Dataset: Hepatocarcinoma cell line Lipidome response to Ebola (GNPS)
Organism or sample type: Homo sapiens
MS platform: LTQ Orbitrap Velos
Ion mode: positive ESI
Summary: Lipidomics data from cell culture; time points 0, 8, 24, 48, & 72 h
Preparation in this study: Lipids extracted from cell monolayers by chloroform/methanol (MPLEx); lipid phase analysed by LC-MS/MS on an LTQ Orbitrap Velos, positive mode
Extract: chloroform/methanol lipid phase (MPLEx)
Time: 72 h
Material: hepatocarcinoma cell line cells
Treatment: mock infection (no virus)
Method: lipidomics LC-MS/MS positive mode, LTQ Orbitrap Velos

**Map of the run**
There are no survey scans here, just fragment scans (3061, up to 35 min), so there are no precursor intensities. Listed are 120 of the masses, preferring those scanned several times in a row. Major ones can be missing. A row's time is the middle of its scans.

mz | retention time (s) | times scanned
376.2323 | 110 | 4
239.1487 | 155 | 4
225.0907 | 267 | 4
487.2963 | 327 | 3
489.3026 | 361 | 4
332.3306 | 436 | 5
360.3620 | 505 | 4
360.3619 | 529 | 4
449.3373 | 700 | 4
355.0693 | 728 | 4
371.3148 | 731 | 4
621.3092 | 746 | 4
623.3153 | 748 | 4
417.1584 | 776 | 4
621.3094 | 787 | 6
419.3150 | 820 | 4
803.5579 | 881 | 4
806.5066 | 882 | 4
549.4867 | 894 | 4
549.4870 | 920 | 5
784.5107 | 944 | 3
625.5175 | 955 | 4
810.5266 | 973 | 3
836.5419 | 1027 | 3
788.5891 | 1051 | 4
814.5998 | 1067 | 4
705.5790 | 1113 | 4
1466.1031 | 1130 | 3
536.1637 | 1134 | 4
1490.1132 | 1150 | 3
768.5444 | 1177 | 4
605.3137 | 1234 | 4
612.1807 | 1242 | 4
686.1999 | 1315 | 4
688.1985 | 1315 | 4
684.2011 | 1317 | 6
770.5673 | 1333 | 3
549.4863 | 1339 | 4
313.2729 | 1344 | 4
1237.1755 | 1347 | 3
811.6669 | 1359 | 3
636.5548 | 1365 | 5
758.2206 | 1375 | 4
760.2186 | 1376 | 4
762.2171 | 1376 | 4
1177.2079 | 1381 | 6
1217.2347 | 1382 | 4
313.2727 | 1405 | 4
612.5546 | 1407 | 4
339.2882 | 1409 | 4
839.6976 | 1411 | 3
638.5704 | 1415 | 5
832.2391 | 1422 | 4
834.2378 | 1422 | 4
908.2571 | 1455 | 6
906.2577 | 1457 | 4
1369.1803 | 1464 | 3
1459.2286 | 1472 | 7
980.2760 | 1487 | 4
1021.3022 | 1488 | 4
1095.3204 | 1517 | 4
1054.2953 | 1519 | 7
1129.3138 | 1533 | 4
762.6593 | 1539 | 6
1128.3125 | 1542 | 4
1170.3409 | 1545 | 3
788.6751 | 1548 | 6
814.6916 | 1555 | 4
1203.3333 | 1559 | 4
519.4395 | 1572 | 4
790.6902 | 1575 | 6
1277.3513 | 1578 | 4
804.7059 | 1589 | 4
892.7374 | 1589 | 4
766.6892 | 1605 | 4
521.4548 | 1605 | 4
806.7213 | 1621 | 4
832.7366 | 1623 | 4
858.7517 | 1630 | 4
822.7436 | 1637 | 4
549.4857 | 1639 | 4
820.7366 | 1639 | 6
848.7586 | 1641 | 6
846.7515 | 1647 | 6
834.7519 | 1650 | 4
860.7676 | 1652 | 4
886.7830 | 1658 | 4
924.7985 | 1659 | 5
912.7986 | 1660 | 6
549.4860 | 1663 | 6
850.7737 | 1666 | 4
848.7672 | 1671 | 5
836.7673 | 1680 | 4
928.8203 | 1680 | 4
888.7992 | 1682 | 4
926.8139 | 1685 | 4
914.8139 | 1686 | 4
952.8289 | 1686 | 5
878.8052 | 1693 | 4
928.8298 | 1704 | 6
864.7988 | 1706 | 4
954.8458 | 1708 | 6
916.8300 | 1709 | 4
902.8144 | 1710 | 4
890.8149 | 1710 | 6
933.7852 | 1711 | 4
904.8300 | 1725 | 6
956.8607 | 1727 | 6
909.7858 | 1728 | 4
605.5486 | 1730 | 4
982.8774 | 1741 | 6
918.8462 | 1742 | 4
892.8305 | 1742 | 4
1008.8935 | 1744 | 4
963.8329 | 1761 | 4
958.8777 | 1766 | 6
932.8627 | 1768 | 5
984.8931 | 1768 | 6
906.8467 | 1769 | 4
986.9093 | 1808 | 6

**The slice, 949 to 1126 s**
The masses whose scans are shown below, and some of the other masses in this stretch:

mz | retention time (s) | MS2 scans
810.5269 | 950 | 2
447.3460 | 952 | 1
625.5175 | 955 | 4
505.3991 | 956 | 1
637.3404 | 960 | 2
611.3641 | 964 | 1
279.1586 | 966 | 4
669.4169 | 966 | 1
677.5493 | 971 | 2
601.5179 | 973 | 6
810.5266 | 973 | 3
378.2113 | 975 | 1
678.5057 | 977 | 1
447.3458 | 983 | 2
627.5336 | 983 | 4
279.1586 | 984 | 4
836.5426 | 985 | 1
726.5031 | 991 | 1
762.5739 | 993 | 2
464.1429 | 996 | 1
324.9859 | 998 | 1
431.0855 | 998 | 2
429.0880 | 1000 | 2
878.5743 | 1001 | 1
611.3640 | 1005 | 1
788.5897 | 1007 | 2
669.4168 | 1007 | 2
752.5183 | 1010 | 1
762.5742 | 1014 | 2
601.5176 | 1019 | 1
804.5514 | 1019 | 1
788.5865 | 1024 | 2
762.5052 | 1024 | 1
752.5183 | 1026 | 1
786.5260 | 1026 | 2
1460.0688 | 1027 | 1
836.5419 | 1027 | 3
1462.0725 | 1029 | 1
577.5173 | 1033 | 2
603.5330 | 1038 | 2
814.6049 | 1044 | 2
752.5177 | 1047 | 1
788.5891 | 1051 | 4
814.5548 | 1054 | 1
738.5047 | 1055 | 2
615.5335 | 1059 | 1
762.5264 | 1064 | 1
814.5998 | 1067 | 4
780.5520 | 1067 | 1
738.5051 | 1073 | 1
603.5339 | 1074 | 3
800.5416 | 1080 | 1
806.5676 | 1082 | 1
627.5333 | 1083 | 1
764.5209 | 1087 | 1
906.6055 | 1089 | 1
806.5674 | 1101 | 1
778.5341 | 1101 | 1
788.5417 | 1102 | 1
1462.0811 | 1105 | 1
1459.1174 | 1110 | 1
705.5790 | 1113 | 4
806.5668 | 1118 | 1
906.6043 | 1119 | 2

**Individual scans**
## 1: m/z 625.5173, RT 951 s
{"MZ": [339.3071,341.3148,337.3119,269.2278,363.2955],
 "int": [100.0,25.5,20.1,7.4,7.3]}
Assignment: The ion is C41H69O4+. A better scan would help confirm this.

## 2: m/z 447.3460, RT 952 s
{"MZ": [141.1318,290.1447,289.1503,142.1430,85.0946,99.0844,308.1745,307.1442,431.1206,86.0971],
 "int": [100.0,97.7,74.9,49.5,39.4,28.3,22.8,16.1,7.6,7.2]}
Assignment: Ion formula probably C28H47O4+. A better scan would help confirm this. Some main peaks are unassigned, so the spectrum may be mixed.

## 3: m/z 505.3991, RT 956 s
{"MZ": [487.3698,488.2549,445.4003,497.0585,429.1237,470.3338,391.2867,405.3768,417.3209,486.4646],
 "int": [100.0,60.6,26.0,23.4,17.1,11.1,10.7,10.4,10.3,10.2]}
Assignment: Ion formula probably C30H53N2O4+. A better scan would help confirm this.

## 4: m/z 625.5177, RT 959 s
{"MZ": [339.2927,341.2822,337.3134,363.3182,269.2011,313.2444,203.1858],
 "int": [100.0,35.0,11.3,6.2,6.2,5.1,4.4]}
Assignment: The ion is C41H69O4+. A better scan would help confirm this.

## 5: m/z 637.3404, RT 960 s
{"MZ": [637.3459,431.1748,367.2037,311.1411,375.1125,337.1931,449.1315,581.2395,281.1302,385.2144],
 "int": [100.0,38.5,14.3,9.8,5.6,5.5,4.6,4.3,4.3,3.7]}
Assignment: Ranked ion formulas (unconfirmed): C34H55O7P2+, score 0.57. The first would be C34H54O7P2 as [M+H]+. Under C34H55O7P2+: assigned product ions: 431.1748 C20H33O6P2+, 375.1125 C16H25O6P2+, 367.2037 C20H32O4P+, 337.1931 C19H30O3P+, 311.1411 C16H24O4P+, 281.1302 C15H22O3P+. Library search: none.

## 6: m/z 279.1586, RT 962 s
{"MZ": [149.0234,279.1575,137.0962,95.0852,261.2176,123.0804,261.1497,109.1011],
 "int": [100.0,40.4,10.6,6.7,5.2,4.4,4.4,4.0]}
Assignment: Ion C16H23O4+, likely [M+H]+ of C16H22O4; structure open. Estimated probability 0.96.
Annotated peaks:
  95.0852 C7H11+
  109.1011 C8H13+
  123.0804 C8H11O+
  137.0962 C9H13O+
  149.0234 C8H5O3+
  279.1575 precursor

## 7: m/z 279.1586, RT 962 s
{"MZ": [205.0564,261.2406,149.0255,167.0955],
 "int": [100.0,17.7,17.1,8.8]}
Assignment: The ion is C16H23O4+. A better scan would help confirm this. Some main peaks are unassigned, so the spectrum may be mixed.

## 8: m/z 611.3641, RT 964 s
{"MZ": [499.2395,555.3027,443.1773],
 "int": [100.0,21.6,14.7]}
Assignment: Ion formula probably C40H52O3P+. Estimated probability 0.66.
Ranked candidates for C40H51O3P [M+H]+:
  0.10 CC(C)(C)c1ccc(OP(Oc2ccc(-c3ccccc3)cc2)Oc2ccc(C(C)(C)C)cc2C(C)(C)C)c(C(C)(C)C)c1 (in silico)
  0.90 not listed
Annotated peaks:
  443.1773 C28H28O3P+
  499.2395 C32H36O3P+
  555.3027 C36H44O3P+ loss of C4H8

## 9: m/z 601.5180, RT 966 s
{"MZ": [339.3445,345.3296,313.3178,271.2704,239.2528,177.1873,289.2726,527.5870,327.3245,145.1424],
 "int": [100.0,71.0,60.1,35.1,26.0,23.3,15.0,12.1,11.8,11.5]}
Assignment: The ion is C39H69O4+. A better scan would help confirm this. Some main peaks are unassigned, so the spectrum may be mixed.

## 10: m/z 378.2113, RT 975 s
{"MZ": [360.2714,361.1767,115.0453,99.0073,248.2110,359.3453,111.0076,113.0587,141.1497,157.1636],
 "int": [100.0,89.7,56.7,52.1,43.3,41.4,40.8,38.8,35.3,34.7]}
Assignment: By mass alone: 111.0076 C5H3O3+, 99.0073 C4H3O3+. No formula scored well. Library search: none.

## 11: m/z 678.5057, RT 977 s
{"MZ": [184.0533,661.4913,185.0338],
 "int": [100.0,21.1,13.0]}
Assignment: The ion is C36H73NO8P+. A better scan would help confirm this.

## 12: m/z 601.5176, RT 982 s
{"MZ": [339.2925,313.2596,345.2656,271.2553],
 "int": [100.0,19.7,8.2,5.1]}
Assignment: Ion formula probably C39H69O4+.

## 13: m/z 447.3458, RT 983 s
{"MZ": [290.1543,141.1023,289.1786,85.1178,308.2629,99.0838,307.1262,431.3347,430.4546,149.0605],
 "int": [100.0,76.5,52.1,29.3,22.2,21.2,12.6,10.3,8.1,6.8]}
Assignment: Ion formula probably C28H47O4+. Some main peaks are unassigned, so the spectrum may be mixed.

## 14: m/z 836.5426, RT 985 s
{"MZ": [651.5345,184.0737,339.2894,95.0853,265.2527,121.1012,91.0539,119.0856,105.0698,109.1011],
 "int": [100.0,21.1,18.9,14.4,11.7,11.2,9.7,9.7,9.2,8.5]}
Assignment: PS 40:6, C46H78NO10P, [M+H]+; phosphatidylserine by its class-specific fragments.
Annotated peaks:
  91.0539 C7H7+
  95.0853 C7H11+
  105.0698 C8H9+
  109.1011 C8H13+
  119.0856 C9H11+
  121.1012 C9H13+
  265.2527 C18H33O+
  339.2894 C21H39O3+

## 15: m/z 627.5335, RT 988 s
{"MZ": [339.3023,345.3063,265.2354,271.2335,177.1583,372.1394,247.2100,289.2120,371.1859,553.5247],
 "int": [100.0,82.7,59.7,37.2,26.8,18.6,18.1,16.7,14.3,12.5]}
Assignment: Ion formula probably C41H71O4+. A better scan would help confirm this. Some main peaks are unassigned, so the spectrum may be mixed.

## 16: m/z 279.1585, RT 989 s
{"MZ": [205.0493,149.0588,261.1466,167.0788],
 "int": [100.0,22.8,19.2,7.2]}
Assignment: The ion is C16H23O4+. A better scan would help confirm this. Some main peaks are unassigned, so the spectrum may be mixed.

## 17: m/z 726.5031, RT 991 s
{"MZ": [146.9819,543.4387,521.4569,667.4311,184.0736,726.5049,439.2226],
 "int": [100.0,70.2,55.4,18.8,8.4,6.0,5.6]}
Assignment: Ion C38H74NNaO8P+, likely [M+Na]+ of C38H74NO8P; structure open. Estimated probability 0.87. Likely class: Glycerophospholipids.
Annotated peaks:
  146.9819 C2H5NaO4P+
  439.2226 C21H37NaO6P+
  521.4569 C33H61O4+
  667.4311 C35H65NaO8P+ loss of C3H9N
  726.5049 precursor

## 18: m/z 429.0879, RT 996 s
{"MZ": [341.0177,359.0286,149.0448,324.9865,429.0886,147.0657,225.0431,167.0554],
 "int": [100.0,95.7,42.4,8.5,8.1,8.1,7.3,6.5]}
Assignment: Likely siloxane background ion. Estimated probability 0.95.

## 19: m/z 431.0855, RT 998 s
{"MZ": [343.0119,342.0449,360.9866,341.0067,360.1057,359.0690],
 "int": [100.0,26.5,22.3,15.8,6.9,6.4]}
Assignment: Ranked ion formulas (unconfirmed): C15H19N4O9S+, score 0.21. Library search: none.

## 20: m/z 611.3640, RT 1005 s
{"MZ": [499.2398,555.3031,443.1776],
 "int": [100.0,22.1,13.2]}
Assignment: Ion formula probably C40H52O3P+. Estimated probability 0.66. Likely class: Benzene and substituted derivatives.
Ranked candidates for C40H51O3P [M+H]+:
  0.10 CC(C)(C)c1ccc(OP(Oc2ccc(-c3ccccc3)cc2)Oc2ccc(C(C)(C)C)cc2C(C)(C)C)c(C(C)(C)C)c1 (in silico)
  0.90 not listed
Annotated peaks:
  443.1776 C28H28O3P+
  499.2398 C32H36O3P+
  555.3031 C36H44O3P+ loss of C4H8

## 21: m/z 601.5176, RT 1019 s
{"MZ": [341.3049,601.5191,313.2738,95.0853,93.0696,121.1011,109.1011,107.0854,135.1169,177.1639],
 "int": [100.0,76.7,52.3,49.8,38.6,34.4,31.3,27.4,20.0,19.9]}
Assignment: The ion is C39H69O4+. Estimated probability 0.97. Likely class: Glycerolipids.
Annotated peaks:
  93.0696 C7H9+
  95.0853 C7H11+
  107.0854 C8H11+
  109.1011 C8H13+
  121.1011 C9H13+
  135.1169 C10H15+
  177.1639 C13H21+
  313.2738 C19H37O3+
  341.3049 C21H41O3+
  601.5191 precursor

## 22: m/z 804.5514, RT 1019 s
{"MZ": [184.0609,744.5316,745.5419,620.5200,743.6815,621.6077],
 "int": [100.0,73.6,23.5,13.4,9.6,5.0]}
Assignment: Probably PC 38:7, C46H78NO8P, as [M+H]+. A better scan would help confirm this. Estimated probability 0.87.
Annotated peaks:
  184.0609 C8H10NO4+
  620.5200 C45H66N+
  744.5316 C44H75NO6P+ loss of C2H4O2
  745.5419 C44H76NO6P+•

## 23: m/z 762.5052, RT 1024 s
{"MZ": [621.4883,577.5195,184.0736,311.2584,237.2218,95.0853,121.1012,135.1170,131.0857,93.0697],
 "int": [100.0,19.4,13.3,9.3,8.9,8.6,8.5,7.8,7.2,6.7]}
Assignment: The ion is C43H73NO8P+. Estimated probability 1.00.
Annotated peaks:
  93.0697 C7H9+
  95.0853 C7H11+
  121.1012 C9H13+
  131.0857 C10H11+
  135.1170 C10H15+
  184.0736 C5H15NO4P+
  237.2218 C16H29O+
  311.2584 C19H35O3+
  577.5195 C37H69O4+
  621.4883 C41H65O4+

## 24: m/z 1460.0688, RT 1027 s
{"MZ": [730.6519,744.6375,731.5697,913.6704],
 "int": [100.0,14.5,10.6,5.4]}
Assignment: Ion formula probably C80H153N2O16P2+. Another ion of the same compound would help confirm this. Some main peaks are unassigned, so the spectrum may be mixed.

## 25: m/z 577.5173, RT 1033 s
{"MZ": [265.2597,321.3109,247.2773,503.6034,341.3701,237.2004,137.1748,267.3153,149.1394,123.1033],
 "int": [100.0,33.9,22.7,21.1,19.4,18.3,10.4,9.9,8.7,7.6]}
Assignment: The ion is C37H69O4+. A better scan would help confirm this.

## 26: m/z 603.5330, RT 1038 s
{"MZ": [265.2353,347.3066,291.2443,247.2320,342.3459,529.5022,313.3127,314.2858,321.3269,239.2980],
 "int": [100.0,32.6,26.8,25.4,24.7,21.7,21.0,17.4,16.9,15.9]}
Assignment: Ion formula probably C39H71O4+.

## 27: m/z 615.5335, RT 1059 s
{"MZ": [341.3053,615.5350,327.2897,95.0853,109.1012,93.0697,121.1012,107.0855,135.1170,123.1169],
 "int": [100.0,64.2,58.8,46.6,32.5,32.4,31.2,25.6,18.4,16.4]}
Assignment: Ion formula probably C40H71O4+. Estimated probability 0.87. Likely class: Glycerolipids.
Annotated peaks:
  93.0697 C7H9+
  95.0853 C7H11+
  107.0855 C8H11+
  109.1012 C8H13+
  121.1012 C9H13+
  123.1169 C9H15+
  135.1170 C10H15+
  327.2897 C20H39O3+
  341.3053 C21H41O3+
  615.5350 precursor

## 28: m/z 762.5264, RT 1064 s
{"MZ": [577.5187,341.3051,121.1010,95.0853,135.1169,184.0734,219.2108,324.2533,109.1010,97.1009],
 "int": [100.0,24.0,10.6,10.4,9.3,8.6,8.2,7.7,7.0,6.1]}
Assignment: phosphatidylserine; PS 34:1; C40H76NO10P; [M+H]+.
Annotated peaks:
  95.0853 C7H11+
  97.1009 C7H13+
  109.1010 C8H13+
  121.1010 C9H13+
  135.1169 C10H15+
  219.2108 C16H27+
  324.2533 C19H34NO3+
  341.3051 C21H41O3+
  577.5187 C37H69O4+

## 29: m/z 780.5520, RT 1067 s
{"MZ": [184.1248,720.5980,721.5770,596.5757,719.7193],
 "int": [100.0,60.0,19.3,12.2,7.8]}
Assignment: Tentatively the lipid PC 36:5 (C44H79NO8P, [M]+). Estimated probability 0.55.
Annotated peaks:
  596.5757 C41H74NO+

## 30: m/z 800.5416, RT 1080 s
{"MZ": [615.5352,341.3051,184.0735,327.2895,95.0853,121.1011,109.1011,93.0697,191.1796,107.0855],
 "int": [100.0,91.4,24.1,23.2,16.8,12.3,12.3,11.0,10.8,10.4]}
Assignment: [M+H]+ of PS 37:3, C43H78NO10P (rule-based lipid annotation).
Annotated peaks:
  93.0697 C7H9+
  95.0853 C7H11+
  107.0855 C8H11+
  109.1011 C8H13+
  121.1011 C9H13+
  191.1796 C14H23+
  327.2895 C20H39O3+
  341.3051 C21H41O3+
  615.5352 C40H71O4+

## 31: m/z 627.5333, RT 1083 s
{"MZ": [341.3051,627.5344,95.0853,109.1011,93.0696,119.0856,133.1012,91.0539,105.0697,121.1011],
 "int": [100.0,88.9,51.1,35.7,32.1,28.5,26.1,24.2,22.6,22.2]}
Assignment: Ion formula probably C41H71O4+.
Annotated peaks:
  91.0539 C7H7+
  93.0696 C7H9+
  95.0853 C7H11+
  105.0697 C8H9+
  109.1011 C8H13+
  119.0856 C9H11+
  121.1011 C9H13+
  133.1012 C10H13+
  341.3051 C21H41O3+
  627.5344 precursor

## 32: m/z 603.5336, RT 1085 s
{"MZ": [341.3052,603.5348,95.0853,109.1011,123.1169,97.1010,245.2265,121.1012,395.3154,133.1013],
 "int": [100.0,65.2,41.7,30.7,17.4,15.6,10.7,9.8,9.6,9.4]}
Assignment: Ion C39H71O4+, likely [M+H-H2O]+ of C39H72O5; structure open. Estimated probability 0.83. Likely class: Glycerolipids.
Annotated peaks:
  95.0853 C7H11+
  97.1010 C7H13+
  109.1011 C8H13+
  121.1012 C9H13+
  123.1169 C9H15+
  133.1013 C10H13+
  245.2265 C18H29+
  341.3052 C21H41O3+
  395.3154 C24H43O4+
  603.5348 precursor

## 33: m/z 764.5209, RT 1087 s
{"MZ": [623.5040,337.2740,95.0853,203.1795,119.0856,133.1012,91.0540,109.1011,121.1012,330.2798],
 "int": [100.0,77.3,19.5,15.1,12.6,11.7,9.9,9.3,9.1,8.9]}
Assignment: The ion is C43H75NO8P+. Estimated probability 1.00.
Annotated peaks:
  91.0540 C7H7+
  95.0853 C7H11+
  109.1011 C8H13+
  119.0856 C9H11+
  121.1012 C9H13+
  133.1012 C10H13+
  203.1795 C15H23+
  330.2798 C22H36NO+
  337.2740 C21H37O3+
  623.5040 C41H67O4+

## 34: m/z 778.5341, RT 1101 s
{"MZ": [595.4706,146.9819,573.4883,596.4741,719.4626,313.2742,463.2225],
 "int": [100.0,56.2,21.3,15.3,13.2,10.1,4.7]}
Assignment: Ion formula probably C42H78NNaO8P+. Estimated probability 0.51.
Annotated peaks:
  146.9819 C2H5NaO4P+
  313.2742 C19H37O3+
  463.2225 C23H37NaO6P+
  573.4883 C37H65O4+
  719.4626 C39H69NaO8P+ loss of C3H9N

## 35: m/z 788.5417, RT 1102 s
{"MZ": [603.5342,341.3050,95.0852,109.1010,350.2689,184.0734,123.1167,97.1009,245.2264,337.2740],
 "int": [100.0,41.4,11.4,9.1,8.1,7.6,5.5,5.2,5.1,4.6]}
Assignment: Level 3: PS 36:2 | C42H78NO10P | [M+H]+.
Annotated peaks:
  95.0852 C7H11+
  97.1009 C7H13+
  109.1010 C8H13+
  123.1167 C9H15+
  245.2264 C18H29+
  337.2740 C21H37O3+
  341.3050 C21H41O3+
  350.2689 C21H36NO3+
  603.5342 C39H71O4+

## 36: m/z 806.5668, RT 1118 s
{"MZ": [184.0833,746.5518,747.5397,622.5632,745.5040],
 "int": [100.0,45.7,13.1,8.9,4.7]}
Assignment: Ion formula probably C46H81NO8P+. A better scan would help confirm this.

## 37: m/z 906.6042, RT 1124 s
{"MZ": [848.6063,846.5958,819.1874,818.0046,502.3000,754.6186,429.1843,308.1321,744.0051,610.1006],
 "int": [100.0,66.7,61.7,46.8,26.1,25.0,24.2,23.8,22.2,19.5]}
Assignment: Ion formula probably C47H89NO13P+.

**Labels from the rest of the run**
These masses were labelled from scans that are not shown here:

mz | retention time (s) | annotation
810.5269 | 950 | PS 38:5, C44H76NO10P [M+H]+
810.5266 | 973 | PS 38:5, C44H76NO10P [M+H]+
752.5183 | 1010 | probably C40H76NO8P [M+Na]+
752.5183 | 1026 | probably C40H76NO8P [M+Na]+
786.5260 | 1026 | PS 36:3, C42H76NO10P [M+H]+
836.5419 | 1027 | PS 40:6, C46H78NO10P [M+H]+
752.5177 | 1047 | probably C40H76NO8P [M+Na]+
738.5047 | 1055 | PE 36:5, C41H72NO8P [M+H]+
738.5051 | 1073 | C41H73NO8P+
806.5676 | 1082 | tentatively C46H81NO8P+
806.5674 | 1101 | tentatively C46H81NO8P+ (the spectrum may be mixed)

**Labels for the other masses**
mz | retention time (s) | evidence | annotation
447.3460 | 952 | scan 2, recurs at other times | tentatively C28H47O4+ (the spectrum may be mixed) (perhaps background, or a peak's tail)
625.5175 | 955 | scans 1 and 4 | probably C41H69O4+
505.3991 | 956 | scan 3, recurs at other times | tentatively C30H53N2O4+ (perhaps background, or a peak's tail)
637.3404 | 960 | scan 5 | not assigned
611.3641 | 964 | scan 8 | tentatively C40H52O3P+
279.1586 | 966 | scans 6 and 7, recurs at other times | probably C16H22O4 [M+H]+ (perhaps background, or a peak's tail)
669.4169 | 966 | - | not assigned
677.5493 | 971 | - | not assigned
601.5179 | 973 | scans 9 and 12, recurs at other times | probably C39H69O4+ (the spectrum may be mixed) (perhaps background, or a peak's tail)
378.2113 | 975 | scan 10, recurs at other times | not assigned (perhaps background, or a peak's tail)
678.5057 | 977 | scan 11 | probably C36H73NO8P+
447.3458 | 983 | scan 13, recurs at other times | tentatively C28H47O4+ (the spectrum may be mixed) (perhaps background, or a peak's tail)
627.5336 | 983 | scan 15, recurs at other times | tentatively C41H71O4+ (the spectrum may be mixed) (perhaps background, or a peak's tail)
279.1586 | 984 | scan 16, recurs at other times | probably C16H23O4+ (the spectrum may be mixed) (perhaps background, or a peak's tail)
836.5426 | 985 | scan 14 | PS 40:6, C46H78NO10P [M+H]+
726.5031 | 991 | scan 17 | probably C38H74NO8P [M+Na]+
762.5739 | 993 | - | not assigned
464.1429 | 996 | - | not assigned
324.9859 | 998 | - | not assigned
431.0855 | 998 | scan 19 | not assigned
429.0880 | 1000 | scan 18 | probably a siloxane background ion
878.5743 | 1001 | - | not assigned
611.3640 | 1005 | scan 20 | tentatively C40H52O3P+
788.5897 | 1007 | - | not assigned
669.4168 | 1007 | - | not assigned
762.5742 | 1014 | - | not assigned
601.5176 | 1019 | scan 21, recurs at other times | C39H69O4+ (perhaps background, or a peak's tail)
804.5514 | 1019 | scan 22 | likely PC 38:7, C46H78NO8P [M+H]+
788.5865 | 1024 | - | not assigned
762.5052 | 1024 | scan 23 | C43H73NO8P+
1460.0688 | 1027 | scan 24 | tentatively C80H153N2O16P2+ (the spectrum may be mixed)
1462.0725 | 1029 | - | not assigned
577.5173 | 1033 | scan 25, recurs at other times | probably C37H69O4+ (perhaps background, or a peak's tail)
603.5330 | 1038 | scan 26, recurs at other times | tentatively C39H71O4+ (perhaps background, or a peak's tail)
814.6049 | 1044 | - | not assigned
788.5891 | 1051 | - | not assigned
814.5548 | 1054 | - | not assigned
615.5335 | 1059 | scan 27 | tentatively C40H71O4+
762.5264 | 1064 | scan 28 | PS 34:1, C40H76NO10P [M+H]+
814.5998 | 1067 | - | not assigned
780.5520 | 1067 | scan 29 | tentatively PC 36:5, C44H79NO8P [M]+
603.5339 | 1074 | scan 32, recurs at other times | probably C39H72O5 [M+H-H2O]+ (perhaps background, or a peak's tail)
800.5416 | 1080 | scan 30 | PS 37:3, C43H78NO10P [M+H]+
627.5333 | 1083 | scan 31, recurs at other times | tentatively C41H71O4+ (perhaps background, or a peak's tail)
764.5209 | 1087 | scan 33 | C43H75NO8P+
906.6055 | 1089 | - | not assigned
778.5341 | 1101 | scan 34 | tentatively C42H78NNaO8P+
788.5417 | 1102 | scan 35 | PS 36:2, C42H78NO10P [M+H]+
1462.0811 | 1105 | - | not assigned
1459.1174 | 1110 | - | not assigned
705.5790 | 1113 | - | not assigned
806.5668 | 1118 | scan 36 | tentatively C46H81NO8P+
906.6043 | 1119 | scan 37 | tentatively C47H89NO13P+